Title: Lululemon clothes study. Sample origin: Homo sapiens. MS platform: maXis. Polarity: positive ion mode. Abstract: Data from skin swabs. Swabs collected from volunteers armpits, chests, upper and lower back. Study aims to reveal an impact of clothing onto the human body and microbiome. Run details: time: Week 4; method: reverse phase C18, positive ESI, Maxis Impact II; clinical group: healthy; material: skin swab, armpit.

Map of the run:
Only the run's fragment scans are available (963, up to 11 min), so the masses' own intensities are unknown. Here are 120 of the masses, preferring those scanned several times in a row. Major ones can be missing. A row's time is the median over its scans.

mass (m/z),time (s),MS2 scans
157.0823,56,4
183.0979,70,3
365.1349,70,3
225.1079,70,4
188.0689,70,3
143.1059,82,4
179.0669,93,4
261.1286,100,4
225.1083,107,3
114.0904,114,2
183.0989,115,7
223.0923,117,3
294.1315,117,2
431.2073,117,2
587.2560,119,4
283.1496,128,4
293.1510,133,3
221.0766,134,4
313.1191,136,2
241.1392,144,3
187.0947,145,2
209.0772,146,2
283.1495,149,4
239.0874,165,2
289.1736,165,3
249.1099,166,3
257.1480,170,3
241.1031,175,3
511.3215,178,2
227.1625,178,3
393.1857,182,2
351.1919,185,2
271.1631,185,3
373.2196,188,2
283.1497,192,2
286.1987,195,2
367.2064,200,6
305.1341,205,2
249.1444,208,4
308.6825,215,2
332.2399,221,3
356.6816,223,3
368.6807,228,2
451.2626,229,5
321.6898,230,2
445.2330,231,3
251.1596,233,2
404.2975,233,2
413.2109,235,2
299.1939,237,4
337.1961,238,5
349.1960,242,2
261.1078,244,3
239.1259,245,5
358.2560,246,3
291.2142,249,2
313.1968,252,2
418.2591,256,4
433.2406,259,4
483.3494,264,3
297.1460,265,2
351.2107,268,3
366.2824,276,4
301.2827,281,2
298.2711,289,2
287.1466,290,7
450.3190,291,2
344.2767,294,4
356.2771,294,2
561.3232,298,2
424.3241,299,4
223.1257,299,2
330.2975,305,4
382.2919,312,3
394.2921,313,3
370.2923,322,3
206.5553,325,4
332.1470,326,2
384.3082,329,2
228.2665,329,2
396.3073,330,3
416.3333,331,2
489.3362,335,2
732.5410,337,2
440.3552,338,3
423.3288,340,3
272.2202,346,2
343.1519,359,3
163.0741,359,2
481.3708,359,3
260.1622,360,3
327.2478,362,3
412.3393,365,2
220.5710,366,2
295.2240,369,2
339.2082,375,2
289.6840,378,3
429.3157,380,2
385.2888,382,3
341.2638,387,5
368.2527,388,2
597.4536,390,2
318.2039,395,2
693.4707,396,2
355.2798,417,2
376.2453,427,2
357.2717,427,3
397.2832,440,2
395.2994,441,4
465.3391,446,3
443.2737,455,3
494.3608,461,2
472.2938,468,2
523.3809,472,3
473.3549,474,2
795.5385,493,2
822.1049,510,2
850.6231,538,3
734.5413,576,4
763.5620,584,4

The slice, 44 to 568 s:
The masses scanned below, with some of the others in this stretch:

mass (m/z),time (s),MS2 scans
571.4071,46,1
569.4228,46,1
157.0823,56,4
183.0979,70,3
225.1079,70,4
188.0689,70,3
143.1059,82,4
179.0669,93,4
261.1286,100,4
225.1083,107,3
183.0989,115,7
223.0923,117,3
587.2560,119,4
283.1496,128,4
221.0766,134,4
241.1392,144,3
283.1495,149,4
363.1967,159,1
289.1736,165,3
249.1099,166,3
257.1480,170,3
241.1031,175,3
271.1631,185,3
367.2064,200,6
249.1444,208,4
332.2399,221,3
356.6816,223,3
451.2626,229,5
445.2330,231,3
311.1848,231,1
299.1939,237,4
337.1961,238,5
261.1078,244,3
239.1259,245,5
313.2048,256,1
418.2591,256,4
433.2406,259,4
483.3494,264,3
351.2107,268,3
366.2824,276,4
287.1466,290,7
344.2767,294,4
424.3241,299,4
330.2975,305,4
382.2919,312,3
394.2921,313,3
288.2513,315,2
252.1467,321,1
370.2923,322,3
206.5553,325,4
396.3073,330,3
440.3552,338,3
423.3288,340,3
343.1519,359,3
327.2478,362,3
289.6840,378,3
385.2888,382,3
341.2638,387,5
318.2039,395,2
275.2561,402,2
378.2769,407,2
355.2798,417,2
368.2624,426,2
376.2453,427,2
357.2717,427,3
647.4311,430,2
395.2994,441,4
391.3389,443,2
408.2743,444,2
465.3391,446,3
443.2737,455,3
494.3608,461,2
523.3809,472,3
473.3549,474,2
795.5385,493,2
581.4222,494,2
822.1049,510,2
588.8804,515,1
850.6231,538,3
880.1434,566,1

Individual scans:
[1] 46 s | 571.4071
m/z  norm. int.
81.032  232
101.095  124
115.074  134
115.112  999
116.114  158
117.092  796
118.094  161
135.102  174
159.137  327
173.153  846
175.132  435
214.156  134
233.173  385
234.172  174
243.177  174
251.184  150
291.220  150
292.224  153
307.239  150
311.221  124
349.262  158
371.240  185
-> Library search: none. Ranked ion formulas (unconfirmed): C32H60O6P+ 0.09.

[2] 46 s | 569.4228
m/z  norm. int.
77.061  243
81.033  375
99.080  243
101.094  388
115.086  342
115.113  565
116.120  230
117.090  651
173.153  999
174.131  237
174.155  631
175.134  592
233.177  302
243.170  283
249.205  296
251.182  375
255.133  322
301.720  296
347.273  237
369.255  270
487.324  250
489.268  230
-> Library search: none. No confident formula. By mass alone: 116.120 C5H14N3+, 115.086 C5H11N2O+, 77.061 C3H9O2+.

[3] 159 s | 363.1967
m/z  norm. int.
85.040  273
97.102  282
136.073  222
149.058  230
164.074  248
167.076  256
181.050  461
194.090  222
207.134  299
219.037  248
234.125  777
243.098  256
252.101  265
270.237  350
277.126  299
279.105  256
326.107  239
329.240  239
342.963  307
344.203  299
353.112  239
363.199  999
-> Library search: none. No confident formula. By mass alone: 97.102 C7H13+, 85.040 C3H5N2O+.

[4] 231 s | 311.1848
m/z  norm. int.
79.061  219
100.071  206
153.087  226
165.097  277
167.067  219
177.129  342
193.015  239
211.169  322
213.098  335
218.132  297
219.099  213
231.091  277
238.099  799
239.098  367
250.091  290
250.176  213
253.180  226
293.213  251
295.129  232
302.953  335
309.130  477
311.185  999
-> Tentative composition C17H27O5+. The call may need more than this one scan. Some main peaks are unassigned, so the spectrum may be mixed.

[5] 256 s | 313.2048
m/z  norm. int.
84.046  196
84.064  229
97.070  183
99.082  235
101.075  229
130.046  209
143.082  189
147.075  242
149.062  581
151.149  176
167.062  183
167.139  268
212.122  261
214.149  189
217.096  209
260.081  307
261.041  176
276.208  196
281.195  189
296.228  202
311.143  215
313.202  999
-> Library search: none. No confident formula. By mass alone: 147.075 C5H11N2O3+, 84.046 C4H6NO+. Often a marker: 84.046 (glutamate or glutamine fragment); isomers are possible.

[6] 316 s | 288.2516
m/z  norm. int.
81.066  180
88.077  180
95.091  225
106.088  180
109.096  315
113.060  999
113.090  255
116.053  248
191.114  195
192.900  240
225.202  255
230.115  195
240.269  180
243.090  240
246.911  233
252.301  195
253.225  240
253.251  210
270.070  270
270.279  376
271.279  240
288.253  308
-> Tentative composition C16H34NO3+. A better scan would help confirm this. Some main peaks are unassigned, so the spectrum may be mixed.

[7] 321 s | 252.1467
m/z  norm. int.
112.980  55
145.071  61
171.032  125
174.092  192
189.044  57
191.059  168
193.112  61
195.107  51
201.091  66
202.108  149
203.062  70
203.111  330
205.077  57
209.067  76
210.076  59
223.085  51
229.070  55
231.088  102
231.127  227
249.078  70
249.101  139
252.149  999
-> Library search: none. No confident formula.

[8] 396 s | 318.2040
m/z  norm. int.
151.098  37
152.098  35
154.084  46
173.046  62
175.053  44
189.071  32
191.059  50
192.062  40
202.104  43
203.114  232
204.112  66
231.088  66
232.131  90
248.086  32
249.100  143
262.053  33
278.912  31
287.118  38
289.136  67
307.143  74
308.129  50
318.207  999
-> Tentative composition C19H28NO3+. A better scan would help confirm this.

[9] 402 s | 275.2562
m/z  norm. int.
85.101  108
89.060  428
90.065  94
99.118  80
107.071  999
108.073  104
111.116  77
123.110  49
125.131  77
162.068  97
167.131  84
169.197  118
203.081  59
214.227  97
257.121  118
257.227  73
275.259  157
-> Likely 2-(2-dodecoxyethoxy)ethanol, CCCCCCCCCCCCOCCOCCO or a close isomer (C16H34O3, [M+H]+). Estimated probability 0.76.
Peak assignments: 85.101 = C6H13+; 99.118 = C7H15+; 107.071 = C4H11O3+; 111.116 = C8H15+; 125.131 = C9H17+; 275.259 = C16H35O3+ (precursor)

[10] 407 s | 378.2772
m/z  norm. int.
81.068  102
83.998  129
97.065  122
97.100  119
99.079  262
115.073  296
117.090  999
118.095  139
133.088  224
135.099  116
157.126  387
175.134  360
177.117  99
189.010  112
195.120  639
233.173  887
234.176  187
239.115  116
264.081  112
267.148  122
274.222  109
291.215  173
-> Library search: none. No confident formula. By mass alone: 97.100 C7H13+.

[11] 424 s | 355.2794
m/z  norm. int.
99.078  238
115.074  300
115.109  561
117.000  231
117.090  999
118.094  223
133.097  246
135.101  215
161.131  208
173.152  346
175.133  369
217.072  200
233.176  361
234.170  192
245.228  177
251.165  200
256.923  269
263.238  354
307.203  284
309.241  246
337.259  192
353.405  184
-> Tentative composition C21H39O4+. A better scan would help confirm this.

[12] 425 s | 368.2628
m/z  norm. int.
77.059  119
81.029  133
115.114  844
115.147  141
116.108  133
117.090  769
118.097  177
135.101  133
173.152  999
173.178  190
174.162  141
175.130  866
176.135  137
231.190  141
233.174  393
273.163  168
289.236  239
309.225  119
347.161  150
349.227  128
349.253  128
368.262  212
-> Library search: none. No confident formula. By mass alone: 173.178 C8H21N4+, 135.101 C6H15O3+, 118.097 C4H12N3O+, 115.147 C8H19+, 77.059 C3H9O2+.

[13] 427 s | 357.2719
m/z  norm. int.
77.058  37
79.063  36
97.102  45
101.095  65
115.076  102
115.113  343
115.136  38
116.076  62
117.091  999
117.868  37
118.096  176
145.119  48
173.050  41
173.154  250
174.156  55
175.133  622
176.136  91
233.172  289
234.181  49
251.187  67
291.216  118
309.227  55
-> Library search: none. Ranked ion formulas (unconfirmed): C19H37N2O4+ 0.08.

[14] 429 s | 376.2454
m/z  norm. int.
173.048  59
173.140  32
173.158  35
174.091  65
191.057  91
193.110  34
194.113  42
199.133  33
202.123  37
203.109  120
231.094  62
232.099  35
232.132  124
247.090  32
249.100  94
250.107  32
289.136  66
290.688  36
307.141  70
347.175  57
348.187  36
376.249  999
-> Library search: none. Ranked ion formulas (unconfirmed): C22H34NO4+ 0.15.

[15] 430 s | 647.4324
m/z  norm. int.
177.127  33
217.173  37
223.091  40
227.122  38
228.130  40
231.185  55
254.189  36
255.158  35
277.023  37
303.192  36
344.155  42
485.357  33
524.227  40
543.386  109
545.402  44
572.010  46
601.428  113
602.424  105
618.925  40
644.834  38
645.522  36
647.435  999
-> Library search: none. No confident formula. Neutral losses: CH2O2 to 601.428.

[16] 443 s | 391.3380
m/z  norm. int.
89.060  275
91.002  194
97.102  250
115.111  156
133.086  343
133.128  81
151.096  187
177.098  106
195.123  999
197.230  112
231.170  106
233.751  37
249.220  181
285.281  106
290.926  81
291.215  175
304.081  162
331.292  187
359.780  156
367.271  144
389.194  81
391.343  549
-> Likely formula C22H46O5 ([M+H]+, ion C22H47O5+). A better scan would help confirm this. Estimated probability 0.75.
Ranked candidates for C22H46O5 [M+H]+: 2-[2-[2-(2-tetradecoxyethoxy)ethoxy]ethoxy]ethanol, CCCCCCCCCCCCCCOCCOCCOCCOCCO (26%); 1-[2-[2-[2-(2-hexoxyethoxy)ethoxy]ethoxy]ethoxy]octane, CCCCCCCCOCCOCCOCCOCCOCCCCCC (6%); 2-[2-[2-(2-tetradecan-6-yloxyethoxy)ethoxy]ethoxy]ethanol, CCCCCCCCC(CCCCC)OCCOCCOCCOCCO (6%); 1-[2-[2-[2-(2-heptoxyethoxy)ethoxy]ethoxy]ethoxy]heptane, CCCCCCCOCCOCCOCCOCCOCCCCCCC (5%); 2-[2-[2-(2-tetradecan-7-yloxyethoxy)ethoxy]ethoxy]ethanol, CCCCCCCC(CCCCCC)OCCOCCOCCOCCO (4%); other (53%)
Peak assignments: 91.002 = C2H3O4+; 97.102 = C7H13+; 115.111 = C7H15O+; 151.096 = C6H15O4+; 195.123 = C8H19O5+; 285.281 = C18H37O2+; 291.215 = C15H31O5+; 391.343 = C22H47O5+ (precursor)

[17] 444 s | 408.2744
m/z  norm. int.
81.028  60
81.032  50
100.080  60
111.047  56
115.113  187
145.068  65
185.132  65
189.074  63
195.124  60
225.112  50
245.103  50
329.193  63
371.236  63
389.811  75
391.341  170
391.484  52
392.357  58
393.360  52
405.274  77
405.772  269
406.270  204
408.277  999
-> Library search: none. No confident formula.

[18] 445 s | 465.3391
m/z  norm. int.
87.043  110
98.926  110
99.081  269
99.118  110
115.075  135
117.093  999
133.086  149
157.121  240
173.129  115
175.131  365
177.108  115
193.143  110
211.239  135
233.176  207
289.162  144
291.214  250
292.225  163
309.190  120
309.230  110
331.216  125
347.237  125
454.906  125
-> The ion is C24H49O8+. A better scan would help confirm this. Estimated probability 0.91.
Ranked candidates: PPG (8), CC(O)COC(C)COC(C)COC(C)COC(C)COC(C)COC(C)COC(C)CO as [M+H-H2O]+ (13%); 1,5,9,13,17,21,25,29-octaoxacyclodotriacontane, C1COCCCOCCCOCCCOCCCOCCCOCCCOCCCOC1 as [M+H]+ (3%); other (84%)
Peak assignments: 87.043 = C4H7O2+; 99.081 = C6H11O+; 99.118 = C7H15+; 115.075 = C6H11O2+; 117.093 = C6H13O2+; 133.086 = C6H13O3+; 157.121 = C9H17O2+; 193.143 = C9H21O4+; 233.176 = C12H25O4+; 291.214 = C15H31O5+; 309.190 = C14H29O7+; 309.230 = C15H33O6+

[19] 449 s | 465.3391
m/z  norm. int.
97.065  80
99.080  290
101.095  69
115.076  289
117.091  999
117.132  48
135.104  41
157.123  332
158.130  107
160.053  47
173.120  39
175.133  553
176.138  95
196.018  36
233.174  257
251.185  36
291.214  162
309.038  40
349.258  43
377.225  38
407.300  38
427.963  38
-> Likely formula C24H48O8 ([M+H]+, ion C24H49O8+). Estimated probability 0.74.
Ranked candidates: PPG (8), CC(O)COC(C)COC(C)COC(C)COC(C)COC(C)COC(C)COC(C)CO as [M+H-H2O]+ (16%); 1,5,9,13,17,21,25,29-octaoxacyclodotriacontane, C1COCCCOCCCOCCCOCCCOCCCOCCCOCCCOC1 as [M+H]+ (4%); other (80%)
Peak assignments: 97.065 = C6H9O+; 99.080 = C6H11O+; 101.095 = C6H13O+; 115.076 = C6H11O2+; 117.091 = C6H13O2+; 157.123 = C9H17O2+; 175.133 = C9H19O3+; 233.174 = C12H25O4+; 291.214 = C15H31O5+; 349.258 = C18H37O6+

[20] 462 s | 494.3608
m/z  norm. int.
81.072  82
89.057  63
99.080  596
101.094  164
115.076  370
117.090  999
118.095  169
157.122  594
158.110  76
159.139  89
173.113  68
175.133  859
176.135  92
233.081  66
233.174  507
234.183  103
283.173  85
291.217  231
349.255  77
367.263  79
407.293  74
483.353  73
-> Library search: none. Ranked ion formulas (unconfirmed): C25H53NO6P+ 0.43.

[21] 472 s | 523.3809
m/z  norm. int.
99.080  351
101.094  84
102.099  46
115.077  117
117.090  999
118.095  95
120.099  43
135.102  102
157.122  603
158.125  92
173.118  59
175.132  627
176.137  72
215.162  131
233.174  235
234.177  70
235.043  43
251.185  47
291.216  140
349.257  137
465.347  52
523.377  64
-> Likely formula C27H54O9 ([M+H]+, ion C27H55O9+). Estimated probability 0.86. Class: Organooxygen compounds.
Peak assignments: 99.080 = C6H11O+; 101.094 = C6H13O+; 115.077 = C6H11O2+; 117.090 = C6H13O2+; 135.102 = C6H15O3+; 157.122 = C9H17O2+; 173.118 = C9H17O3+; 175.132 = C9H19O3+; 215.162 = C12H23O3+; 233.174 = C12H25O4+; 251.185 = C12H27O5+; 291.216 = C15H31O5+; 349.257 = C18H37O6+; 465.347 = C24H49O8+ loss of C3H6O

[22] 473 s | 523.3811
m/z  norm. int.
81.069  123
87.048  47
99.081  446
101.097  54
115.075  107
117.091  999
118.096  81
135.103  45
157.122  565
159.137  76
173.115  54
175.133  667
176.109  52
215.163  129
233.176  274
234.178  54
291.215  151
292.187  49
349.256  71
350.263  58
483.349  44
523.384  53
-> Likely formula C27H54O9 ([M+H]+, ion C27H55O9+). Estimated probability 0.85.
Peak assignments: 81.069 = C6H9+; 99.081 = C6H11O+; 101.097 = C6H13O+; 115.075 = C6H11O2+; 117.091 = C6H13O2+; 135.103 = C6H15O3+; 157.122 = C9H17O2+; 159.137 = C9H19O2+; 173.115 = C9H17O3+; 175.133 = C9H19O3+; 215.163 = C12H23O3+; 233.176 = C12H25O4+; 291.215 = C15H31O5+; 349.256 = C18H37O6+; 483.349 = C24H51O9+ loss of C3H4; 523.384 = C27H55O9+ (precursor)

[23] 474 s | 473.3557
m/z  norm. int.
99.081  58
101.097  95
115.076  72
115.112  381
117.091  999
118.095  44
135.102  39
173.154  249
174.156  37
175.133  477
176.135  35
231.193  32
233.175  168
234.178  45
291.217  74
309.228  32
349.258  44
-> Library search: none. Ranked ion formulas (unconfirmed): C25H49N2O6+ 0.11.

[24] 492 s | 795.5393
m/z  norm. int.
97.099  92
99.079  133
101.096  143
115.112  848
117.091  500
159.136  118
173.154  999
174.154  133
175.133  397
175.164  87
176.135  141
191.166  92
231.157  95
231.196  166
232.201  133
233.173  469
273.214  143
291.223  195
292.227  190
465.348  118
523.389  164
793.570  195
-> [M+Na]+ of C39H80O14; best candidate, uncertain: CC(O)COC(C)COC(C)COC(C)COC(C)COC(C)COC(C)COC(C)COC(C)COC(C)COC(C)COC(C)COC(C)CO. A better scan would help confirm this. Estimated probability 0.55.
Ranked candidates for C39H80O14 [M+Na]+: CC(O)COC(C)COC(C)COC(C)COC(C)COC(C)COC(C)COC(C)COC(C)COC(C)COC(C)COC(C)COC(C)CO (55%); other (45%)
Peak assignments: 99.079 = C6H11O+; 101.096 = C6H13O+; 115.112 = C7H15O+; 117.091 = C6H13O2+; 173.154 = C10H21O2+; 175.133 = C9H19O3+; 191.166 = C10H23O3+; 231.157 = C12H23O4+; 231.196 = C13H27O3+; 233.173 = C12H25O4+; 465.348 = C24H49O8+; 523.389 = C27H55O9+

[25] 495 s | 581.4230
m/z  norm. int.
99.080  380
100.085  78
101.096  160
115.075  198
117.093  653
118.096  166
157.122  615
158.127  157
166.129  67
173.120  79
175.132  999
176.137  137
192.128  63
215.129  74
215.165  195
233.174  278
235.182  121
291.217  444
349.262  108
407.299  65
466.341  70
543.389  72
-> Likely formula C30H60O10 ([M+H]+, ion C30H61O10+). Estimated probability 0.86.
Ranked candidates: PPG (10), CC(O)COC(C)COC(C)COC(C)COC(C)COC(C)COC(C)COC(C)COC(C)COC(C)CO as [M+H-H2O]+ (8%); 1,5,9,13,17,21,25,29,33,37-decaoxacyclotetracontane, C1COCCCOCCCOCCCOCCCOCCCOCCCOCCCOCCCOCCCOC1 as [M+H]+ (3%); other (89%)
Peak assignments: 99.080 = C6H11O+; 101.096 = C6H13O+; 115.075 = C6H11O2+; 117.093 = C6H13O2+; 157.122 = C9H17O2+; 175.132 = C9H19O3+; 215.129 = C11H19O4+; 215.165 = C12H23O3+; 233.174 = C12H25O4+; 291.217 = C15H31O5+; 349.262 = C18H37O6+; 407.299 = C21H43O7+

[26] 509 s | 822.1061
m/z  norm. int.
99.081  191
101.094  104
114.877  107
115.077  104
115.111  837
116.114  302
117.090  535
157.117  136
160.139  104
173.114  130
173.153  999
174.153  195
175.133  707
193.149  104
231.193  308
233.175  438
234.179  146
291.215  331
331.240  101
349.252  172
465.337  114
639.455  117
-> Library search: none. No confident formula. By mass alone: 115.077 C6H11O2+.

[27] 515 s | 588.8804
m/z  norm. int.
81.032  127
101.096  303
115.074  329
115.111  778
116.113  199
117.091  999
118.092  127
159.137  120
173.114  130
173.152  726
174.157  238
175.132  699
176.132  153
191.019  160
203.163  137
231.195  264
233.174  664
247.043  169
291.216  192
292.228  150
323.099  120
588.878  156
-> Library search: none. No confident formula.

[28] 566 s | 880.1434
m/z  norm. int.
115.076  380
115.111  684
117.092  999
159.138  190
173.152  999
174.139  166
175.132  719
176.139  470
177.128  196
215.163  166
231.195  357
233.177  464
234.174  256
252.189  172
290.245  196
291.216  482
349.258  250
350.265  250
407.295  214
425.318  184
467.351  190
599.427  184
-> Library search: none. No confident formula.

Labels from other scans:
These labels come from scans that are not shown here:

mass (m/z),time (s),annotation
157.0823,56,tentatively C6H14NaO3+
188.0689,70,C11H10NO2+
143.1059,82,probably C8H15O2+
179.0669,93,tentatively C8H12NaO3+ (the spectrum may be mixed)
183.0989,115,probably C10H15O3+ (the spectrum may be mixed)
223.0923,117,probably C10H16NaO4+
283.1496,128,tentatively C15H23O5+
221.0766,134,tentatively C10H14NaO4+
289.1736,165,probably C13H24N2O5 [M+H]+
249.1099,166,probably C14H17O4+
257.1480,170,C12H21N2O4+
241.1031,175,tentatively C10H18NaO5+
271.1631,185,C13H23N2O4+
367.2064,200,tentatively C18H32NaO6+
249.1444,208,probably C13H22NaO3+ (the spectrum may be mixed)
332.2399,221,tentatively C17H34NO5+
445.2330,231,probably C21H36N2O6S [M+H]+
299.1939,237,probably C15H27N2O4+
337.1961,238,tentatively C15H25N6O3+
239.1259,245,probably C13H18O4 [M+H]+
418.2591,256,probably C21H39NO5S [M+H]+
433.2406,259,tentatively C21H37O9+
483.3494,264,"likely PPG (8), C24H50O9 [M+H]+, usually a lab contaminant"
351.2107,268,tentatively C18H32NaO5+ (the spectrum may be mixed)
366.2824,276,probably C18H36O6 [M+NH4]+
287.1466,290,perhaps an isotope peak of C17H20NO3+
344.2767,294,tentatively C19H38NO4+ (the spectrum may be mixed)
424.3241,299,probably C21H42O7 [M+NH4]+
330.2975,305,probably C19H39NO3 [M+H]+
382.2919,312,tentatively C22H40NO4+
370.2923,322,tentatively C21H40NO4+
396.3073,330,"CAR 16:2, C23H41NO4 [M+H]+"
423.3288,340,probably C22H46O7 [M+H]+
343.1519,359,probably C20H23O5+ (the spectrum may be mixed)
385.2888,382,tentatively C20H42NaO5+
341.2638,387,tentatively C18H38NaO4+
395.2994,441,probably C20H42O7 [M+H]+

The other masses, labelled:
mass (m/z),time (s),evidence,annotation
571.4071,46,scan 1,unknown
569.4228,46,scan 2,unknown
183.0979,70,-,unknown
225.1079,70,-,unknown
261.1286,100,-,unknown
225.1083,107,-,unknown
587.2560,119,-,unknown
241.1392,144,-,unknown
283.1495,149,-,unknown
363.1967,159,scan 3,unknown
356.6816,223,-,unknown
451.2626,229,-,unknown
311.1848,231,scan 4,tentatively C17H27O5+ (the spectrum may be mixed)
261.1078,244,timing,probably [M+Na]+ of the molecule that gives 239.1259 (C13H18O4)
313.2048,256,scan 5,unknown
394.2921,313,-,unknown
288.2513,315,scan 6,tentatively C16H34NO3+ (the spectrum may be mixed)
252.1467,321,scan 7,unknown
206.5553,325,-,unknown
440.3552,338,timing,probably [M+NH4]+ of the molecule that gives 423.3288 (C22H46O7)
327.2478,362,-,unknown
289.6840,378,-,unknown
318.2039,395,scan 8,tentatively C19H28NO3+
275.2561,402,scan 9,"likely 2-(2-dodecoxyethoxy)ethanol or an isomer, C16H34O3 [M+H]+, usually a lab contaminant"
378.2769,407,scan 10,unknown
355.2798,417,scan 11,tentatively C21H39O4+
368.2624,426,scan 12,unknown
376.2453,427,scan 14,unknown
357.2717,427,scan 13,unknown
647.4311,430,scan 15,unknown
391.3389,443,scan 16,probably C22H46O5 [M+H]+
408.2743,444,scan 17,unknown
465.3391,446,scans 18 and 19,probably C24H48O8 [M+H]+
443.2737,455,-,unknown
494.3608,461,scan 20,unknown
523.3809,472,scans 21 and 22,probably C27H54O9 [M+H]+
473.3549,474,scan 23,unknown
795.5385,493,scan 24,"tentatively CC(O)COC(C)COC(C)COC(C)COC(C)COC(C)COC(C)COC(C)COC(C)COC(C)COC(C)COC(C)COC(C)CO, C39H80O14 [M+Na]+, usually a lab contaminant"
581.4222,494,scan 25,probably C30H60O10 [M+H]+
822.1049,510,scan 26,unknown
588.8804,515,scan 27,unknown
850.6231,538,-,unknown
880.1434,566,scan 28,unknown

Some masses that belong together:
- At 245 s, 2 masses probably come from one molecule, C13H18O4: 239.1259 [M+H]+ and 261.1078 [M+Na]+.
- At 340 s, 2 masses probably come from one molecule, C22H46O7: 423.3288 [M+H]+ and 440.3552 [M+NH4]+.